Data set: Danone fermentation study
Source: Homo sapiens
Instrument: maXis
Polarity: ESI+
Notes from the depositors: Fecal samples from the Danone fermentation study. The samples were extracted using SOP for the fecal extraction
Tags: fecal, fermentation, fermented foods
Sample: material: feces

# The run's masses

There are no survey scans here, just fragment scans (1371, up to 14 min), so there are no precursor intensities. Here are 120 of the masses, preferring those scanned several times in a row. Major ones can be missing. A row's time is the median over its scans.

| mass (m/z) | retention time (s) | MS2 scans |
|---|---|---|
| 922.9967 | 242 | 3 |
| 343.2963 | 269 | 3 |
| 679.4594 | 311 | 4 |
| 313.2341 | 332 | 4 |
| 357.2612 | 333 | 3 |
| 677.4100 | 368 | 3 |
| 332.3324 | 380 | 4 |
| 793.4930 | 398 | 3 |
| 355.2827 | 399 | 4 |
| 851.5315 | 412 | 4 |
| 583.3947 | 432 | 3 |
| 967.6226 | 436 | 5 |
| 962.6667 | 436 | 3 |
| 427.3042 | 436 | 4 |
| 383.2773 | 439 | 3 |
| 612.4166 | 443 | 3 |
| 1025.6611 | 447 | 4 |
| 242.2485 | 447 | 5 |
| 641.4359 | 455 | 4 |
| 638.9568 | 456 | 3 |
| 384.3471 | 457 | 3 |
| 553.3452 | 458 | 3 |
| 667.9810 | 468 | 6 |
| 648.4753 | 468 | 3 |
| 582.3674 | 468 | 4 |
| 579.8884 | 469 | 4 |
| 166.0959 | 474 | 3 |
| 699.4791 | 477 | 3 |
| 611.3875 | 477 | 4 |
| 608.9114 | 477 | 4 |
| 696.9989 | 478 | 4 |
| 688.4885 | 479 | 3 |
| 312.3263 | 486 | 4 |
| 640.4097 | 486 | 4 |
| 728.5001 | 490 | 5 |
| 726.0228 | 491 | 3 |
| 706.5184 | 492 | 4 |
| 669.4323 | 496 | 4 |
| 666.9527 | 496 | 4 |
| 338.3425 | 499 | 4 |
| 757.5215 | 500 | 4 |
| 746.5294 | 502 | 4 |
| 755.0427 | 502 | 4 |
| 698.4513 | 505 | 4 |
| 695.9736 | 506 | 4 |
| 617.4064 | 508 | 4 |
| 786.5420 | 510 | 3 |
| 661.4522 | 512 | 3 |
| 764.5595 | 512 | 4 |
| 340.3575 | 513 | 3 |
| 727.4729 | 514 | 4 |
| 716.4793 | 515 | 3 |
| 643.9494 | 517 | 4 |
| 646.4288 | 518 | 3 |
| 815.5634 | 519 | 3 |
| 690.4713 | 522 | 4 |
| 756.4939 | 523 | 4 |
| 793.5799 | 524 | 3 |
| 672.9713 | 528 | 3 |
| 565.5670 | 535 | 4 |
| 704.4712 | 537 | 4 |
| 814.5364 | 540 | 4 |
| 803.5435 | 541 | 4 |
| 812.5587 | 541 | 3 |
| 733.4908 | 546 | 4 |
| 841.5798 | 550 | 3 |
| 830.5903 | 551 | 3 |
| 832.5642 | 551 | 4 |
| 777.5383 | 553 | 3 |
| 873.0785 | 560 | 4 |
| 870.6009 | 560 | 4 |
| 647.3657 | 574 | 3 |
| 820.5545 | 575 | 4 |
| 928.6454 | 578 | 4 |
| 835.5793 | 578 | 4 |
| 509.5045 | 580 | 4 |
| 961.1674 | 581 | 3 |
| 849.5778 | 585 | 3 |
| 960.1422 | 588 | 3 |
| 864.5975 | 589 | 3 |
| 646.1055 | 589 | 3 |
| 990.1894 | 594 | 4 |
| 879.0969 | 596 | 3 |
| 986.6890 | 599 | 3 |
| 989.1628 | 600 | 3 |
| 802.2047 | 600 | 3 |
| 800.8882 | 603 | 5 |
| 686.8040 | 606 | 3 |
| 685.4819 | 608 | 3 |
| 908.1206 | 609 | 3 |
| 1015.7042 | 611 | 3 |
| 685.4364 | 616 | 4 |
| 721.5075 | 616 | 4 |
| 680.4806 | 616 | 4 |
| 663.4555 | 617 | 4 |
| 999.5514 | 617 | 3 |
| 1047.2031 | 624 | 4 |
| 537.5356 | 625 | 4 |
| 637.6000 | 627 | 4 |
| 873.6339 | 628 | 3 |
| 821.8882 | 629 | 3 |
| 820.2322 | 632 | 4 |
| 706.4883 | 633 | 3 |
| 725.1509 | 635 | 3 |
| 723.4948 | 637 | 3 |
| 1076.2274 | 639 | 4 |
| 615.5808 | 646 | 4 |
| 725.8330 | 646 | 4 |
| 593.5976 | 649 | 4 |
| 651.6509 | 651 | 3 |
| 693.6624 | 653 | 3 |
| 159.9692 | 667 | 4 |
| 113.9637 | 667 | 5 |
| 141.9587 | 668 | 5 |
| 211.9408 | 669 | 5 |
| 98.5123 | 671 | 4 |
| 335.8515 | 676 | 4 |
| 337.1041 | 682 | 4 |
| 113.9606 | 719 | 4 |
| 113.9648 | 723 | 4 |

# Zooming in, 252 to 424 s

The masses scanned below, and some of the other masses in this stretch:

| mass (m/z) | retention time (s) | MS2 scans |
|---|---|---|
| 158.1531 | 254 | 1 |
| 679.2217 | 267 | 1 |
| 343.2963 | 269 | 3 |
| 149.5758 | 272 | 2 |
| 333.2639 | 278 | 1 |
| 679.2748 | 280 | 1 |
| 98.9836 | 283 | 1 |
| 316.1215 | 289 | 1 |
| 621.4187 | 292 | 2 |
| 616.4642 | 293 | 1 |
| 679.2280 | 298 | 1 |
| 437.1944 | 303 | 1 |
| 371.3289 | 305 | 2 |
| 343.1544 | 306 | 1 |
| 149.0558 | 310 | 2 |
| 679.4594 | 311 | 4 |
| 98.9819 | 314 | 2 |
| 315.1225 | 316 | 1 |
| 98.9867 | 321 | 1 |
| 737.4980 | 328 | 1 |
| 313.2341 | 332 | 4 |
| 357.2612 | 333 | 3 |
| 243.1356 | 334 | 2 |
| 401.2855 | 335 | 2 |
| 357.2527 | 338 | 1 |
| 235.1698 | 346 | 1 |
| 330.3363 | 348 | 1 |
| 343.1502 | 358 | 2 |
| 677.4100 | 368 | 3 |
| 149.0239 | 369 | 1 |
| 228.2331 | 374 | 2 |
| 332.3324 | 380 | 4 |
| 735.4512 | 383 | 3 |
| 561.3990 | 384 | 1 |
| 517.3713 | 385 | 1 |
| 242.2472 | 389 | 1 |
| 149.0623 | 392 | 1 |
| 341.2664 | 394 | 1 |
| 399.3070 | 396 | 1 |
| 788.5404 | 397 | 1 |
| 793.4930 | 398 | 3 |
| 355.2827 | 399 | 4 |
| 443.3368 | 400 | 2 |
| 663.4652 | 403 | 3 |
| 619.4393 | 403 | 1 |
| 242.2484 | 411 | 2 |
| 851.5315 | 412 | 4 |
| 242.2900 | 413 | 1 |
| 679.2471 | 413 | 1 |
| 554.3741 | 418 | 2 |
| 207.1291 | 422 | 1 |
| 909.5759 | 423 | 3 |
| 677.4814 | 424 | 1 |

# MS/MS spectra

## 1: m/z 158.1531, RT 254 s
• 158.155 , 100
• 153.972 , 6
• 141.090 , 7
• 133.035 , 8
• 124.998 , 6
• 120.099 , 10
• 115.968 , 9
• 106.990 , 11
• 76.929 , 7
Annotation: Tentative composition C9H20NO+. This scan alone may not settle the call.

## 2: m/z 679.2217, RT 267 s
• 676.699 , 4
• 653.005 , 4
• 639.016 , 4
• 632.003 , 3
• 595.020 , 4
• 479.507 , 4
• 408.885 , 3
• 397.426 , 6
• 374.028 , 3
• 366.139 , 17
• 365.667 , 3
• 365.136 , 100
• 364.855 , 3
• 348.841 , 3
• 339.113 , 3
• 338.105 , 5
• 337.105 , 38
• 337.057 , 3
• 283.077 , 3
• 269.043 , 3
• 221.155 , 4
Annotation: Formula candidates: C27H39N2O18+ 0.09. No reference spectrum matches.

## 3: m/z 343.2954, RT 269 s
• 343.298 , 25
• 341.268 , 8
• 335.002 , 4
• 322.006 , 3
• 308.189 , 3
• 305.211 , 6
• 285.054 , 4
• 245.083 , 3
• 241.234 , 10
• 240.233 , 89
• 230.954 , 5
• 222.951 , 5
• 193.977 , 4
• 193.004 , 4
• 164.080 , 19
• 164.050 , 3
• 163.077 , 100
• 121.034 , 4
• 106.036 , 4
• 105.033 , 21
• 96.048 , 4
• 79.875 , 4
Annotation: Tentative composition C19H39N2O3+. This scan alone may not settle the call.

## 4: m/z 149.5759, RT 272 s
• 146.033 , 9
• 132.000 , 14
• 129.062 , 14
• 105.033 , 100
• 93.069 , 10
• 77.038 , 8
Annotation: No formula scored well. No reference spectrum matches.

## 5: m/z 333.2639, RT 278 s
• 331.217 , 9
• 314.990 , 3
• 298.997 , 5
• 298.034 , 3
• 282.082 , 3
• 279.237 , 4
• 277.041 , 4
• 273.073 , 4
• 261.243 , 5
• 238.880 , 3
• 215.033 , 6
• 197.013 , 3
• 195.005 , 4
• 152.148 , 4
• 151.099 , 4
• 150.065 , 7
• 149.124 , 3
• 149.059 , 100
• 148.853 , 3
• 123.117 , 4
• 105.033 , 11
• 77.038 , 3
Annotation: Tentative composition C18H37O5+. This scan alone may not settle the call.

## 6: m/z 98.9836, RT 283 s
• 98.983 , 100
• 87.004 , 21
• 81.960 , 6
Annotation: Tentative composition H4O4P+. Possibly formed in the source.

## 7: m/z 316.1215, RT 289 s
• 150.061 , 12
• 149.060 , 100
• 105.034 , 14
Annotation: Formula candidates: C14H22NO5S+ 0.12. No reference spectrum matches.

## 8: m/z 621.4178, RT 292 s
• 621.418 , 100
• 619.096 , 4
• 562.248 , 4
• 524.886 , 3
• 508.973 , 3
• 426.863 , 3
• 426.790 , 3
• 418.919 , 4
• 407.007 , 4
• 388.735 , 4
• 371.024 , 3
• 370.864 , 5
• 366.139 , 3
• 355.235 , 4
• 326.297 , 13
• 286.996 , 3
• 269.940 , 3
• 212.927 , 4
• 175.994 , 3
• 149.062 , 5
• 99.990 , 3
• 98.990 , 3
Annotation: Ion formula C30H62NaO11+; adduct and structure open. Another ion of the same compound would help confirm this.

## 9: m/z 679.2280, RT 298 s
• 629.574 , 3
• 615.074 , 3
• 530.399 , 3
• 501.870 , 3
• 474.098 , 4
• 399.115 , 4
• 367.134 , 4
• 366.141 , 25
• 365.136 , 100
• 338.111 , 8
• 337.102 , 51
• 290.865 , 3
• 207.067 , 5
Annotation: Formula candidates: C38H35N2O10+ 0.09. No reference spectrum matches.

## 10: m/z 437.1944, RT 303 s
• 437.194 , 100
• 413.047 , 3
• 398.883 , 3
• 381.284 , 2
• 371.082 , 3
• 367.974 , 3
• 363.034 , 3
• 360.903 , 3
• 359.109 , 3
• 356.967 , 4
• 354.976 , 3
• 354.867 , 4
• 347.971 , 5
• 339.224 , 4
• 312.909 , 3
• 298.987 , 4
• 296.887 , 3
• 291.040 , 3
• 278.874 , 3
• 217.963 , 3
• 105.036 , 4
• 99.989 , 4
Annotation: Tentative composition C24H30NaO6+. This scan alone may not settle the call.

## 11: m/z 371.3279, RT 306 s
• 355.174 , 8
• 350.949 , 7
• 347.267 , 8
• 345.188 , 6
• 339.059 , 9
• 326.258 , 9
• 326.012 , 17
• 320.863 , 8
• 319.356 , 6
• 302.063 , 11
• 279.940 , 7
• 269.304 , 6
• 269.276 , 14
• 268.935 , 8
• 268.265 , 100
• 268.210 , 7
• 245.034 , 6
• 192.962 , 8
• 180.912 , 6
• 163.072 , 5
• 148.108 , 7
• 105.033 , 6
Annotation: Tentative composition C21H43N2O3+. This scan alone may not settle the call.
Peak formulas, by exact mass:
  105.033: C7H5O+
  268.265: C17H34NO+ (loss of C4H9NO2)

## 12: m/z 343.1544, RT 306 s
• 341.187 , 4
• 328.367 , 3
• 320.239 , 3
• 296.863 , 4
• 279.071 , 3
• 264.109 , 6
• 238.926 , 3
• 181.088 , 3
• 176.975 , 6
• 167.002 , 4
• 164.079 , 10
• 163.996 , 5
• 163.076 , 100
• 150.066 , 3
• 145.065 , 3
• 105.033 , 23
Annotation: [M+H]+ of C20H22O5; best candidate, uncertain: Di(propylene glycol) dibenzoate, CC(COCC(C)OC(=O)c1ccccc1)OC(=O)c1ccccc1. Class: Benzene and substituted derivatives. This scan alone may not settle the call.
Structure candidates for C20H22O5 [M+H]+, most likely first:
  Di(propylene glycol) dibenzoate, CC(COCC(C)OC(=O)c1ccccc1)OC(=O)c1ccccc1, p=64%
  2-(2-benzoyloxypropoxy)propyl benzoate, CC(COC(=O)c1ccccc1)OCC(C)OC(=O)c1ccccc1, p=8%
  3-(3-benzoyloxypropoxy)propyl benzoate, O=C(OCCCOCCCOC(=O)c1ccccc1)c1ccccc1, p=7%
  2-(1-benzoyloxypropan-2-yloxy)propyl benzoate, CC(COC(=O)c1ccccc1)OC(C)COC(=O)c1ccccc1, p=7%
  something else, p=14%
Peak formulas, by exact mass:
  105.033: C7H5O+
  163.076: C10H11O2+ (loss of C10H12O3)

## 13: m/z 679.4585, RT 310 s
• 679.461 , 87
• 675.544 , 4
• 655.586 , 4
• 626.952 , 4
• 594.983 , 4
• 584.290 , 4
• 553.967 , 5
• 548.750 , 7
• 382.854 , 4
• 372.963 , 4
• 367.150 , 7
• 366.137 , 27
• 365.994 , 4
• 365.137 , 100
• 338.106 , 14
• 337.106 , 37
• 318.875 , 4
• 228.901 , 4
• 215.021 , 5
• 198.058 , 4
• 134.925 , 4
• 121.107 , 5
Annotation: Tentative composition C33H68NaO12+. Another ion of the same compound would help confirm this.

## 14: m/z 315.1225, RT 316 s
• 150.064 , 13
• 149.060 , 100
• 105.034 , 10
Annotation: [M+H]+ of C18H18O5; best candidate, uncertain: Diethylene glycol dibenzoate, O=C(OCCOCCOC(=O)c1ccccc1)c1ccccc1.
Structure candidates for C18H18O5 [M+H]+, most likely first:
  Diethylene glycol dibenzoate, O=C(OCCOCCOC(=O)c1ccccc1)c1ccccc1, p=62%
  something else, p=38%
Peak formulas, by exact mass:
  105.034: C7H5O+
  149.060: C9H9O2+ (loss of C9H10O3)

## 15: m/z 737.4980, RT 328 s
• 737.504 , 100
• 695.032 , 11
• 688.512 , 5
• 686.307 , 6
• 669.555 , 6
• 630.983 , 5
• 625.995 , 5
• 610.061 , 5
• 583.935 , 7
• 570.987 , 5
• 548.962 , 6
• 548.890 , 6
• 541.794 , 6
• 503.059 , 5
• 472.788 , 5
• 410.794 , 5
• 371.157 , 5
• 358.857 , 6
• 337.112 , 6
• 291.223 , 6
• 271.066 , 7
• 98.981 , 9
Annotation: Tentative composition C36H74NaO13+. Another ion of the same compound would help confirm this.

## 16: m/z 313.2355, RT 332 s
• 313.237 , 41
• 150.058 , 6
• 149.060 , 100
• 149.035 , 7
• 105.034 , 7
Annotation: Tentative composition C18H33O4+. This scan alone may not settle the call.
Peak formulas, by exact mass:
  105.034: C7H5O+
  149.060: C9H9O2+
  313.237: C18H33O4+ (precursor)

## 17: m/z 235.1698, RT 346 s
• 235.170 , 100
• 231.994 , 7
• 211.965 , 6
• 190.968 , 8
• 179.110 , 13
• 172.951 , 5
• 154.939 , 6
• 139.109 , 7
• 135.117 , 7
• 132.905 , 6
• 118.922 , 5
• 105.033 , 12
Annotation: Tentative composition C15H23O2+.

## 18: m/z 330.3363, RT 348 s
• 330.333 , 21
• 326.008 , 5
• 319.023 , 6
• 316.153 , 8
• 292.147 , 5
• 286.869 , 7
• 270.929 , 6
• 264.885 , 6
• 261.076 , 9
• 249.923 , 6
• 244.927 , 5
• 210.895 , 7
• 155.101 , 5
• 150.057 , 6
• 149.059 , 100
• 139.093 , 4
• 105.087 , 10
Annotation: Tentative composition C20H44NO2+.

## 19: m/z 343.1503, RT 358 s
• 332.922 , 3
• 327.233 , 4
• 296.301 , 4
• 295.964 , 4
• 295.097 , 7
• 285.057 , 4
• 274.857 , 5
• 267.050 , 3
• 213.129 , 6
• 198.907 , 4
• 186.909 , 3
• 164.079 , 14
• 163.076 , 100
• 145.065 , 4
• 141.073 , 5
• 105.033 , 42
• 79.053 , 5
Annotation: Formula candidates: C15H23N2O7+ 0.12. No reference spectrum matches.

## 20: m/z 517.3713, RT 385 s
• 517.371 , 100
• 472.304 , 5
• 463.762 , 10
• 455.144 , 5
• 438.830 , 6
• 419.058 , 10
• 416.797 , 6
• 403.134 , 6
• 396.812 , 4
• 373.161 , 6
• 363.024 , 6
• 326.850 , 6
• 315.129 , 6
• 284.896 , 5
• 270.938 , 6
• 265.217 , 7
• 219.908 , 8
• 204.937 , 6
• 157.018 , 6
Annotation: Tentative composition C26H54NaO8+. This scan alone may not settle the call.

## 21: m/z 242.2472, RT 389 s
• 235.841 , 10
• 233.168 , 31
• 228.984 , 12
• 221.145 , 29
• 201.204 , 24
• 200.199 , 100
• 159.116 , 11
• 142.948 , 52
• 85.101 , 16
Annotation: Tentative composition C15H32NO+.

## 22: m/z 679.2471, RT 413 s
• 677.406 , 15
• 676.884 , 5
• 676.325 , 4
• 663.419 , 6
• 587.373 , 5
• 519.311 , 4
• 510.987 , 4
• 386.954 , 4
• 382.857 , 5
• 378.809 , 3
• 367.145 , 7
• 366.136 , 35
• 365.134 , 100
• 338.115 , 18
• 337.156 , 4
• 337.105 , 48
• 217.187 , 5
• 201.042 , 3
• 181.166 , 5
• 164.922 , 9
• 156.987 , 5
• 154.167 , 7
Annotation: Formula candidates: C33H40N2NaO12+ 0.15. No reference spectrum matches.

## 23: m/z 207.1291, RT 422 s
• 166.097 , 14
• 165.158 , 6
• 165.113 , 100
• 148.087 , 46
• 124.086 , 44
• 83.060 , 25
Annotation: No formula scored well. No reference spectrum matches.

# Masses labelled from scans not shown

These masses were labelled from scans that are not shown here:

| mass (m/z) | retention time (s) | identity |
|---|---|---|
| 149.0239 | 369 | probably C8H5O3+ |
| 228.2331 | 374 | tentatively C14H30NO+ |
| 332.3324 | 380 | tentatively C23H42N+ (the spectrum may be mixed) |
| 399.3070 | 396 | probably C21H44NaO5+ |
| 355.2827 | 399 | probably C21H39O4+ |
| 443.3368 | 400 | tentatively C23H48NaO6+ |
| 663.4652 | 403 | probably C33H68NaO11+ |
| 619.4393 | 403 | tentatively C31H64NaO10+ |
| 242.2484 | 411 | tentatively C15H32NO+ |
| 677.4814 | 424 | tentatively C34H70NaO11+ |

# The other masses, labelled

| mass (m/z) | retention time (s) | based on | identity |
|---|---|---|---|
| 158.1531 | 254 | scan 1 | tentatively C9H20NO+ |
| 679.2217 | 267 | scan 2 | unknown |
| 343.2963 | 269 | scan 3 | tentatively C19H39N2O3+ |
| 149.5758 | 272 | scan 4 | unknown |
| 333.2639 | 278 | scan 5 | tentatively C18H37O5+ |
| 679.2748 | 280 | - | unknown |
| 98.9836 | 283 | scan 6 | tentatively H4O4P+ |
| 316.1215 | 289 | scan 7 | unknown |
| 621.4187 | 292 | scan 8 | probably C30H62NaO11+ |
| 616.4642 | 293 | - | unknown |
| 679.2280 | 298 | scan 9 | unknown |
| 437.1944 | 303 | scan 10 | tentatively C24H30NaO6+ |
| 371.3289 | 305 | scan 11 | tentatively C21H43N2O3+ |
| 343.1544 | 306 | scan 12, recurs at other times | tentatively Di(propylene glycol) dibenzoate, C20H22O5 [M+H]+, usually a lab contaminant (perhaps background, or a peak's tail) |
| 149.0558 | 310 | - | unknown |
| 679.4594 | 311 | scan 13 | tentatively C33H68NaO12+ |
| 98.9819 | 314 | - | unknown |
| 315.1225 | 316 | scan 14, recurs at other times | tentatively Diethylene glycol dibenzoate, C18H18O5 [M+H]+, usually a lab contaminant (perhaps background, or a peak's tail) |
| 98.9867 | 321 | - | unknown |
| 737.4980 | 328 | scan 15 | tentatively C36H74NaO13+ |
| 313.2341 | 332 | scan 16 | tentatively C18H33O4+ |
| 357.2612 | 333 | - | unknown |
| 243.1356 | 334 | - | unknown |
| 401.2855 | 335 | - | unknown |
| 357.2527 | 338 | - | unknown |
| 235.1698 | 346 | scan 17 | tentatively C15H23O2+ |
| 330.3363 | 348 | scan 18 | tentatively C20H44NO2+ |
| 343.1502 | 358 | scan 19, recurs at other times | unknown (perhaps background, or a peak's tail) |
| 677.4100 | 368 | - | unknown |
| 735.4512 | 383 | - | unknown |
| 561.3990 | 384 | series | probably a PEG-type polymer or detergent, one of a series 44.026 Da apart in neutral mass |
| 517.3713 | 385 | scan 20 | tentatively C26H54NaO8+, in a PEG-type series, so probably a contaminant |
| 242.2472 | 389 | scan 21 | tentatively C15H32NO+ |
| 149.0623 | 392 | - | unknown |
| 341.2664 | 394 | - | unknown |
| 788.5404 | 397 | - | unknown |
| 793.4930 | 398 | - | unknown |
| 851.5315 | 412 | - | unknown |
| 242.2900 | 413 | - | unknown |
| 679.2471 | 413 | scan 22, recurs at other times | unknown (perhaps background, or a peak's tail) |
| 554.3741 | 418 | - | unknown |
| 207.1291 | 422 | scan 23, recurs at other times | unknown (perhaps background, or a peak's tail) |
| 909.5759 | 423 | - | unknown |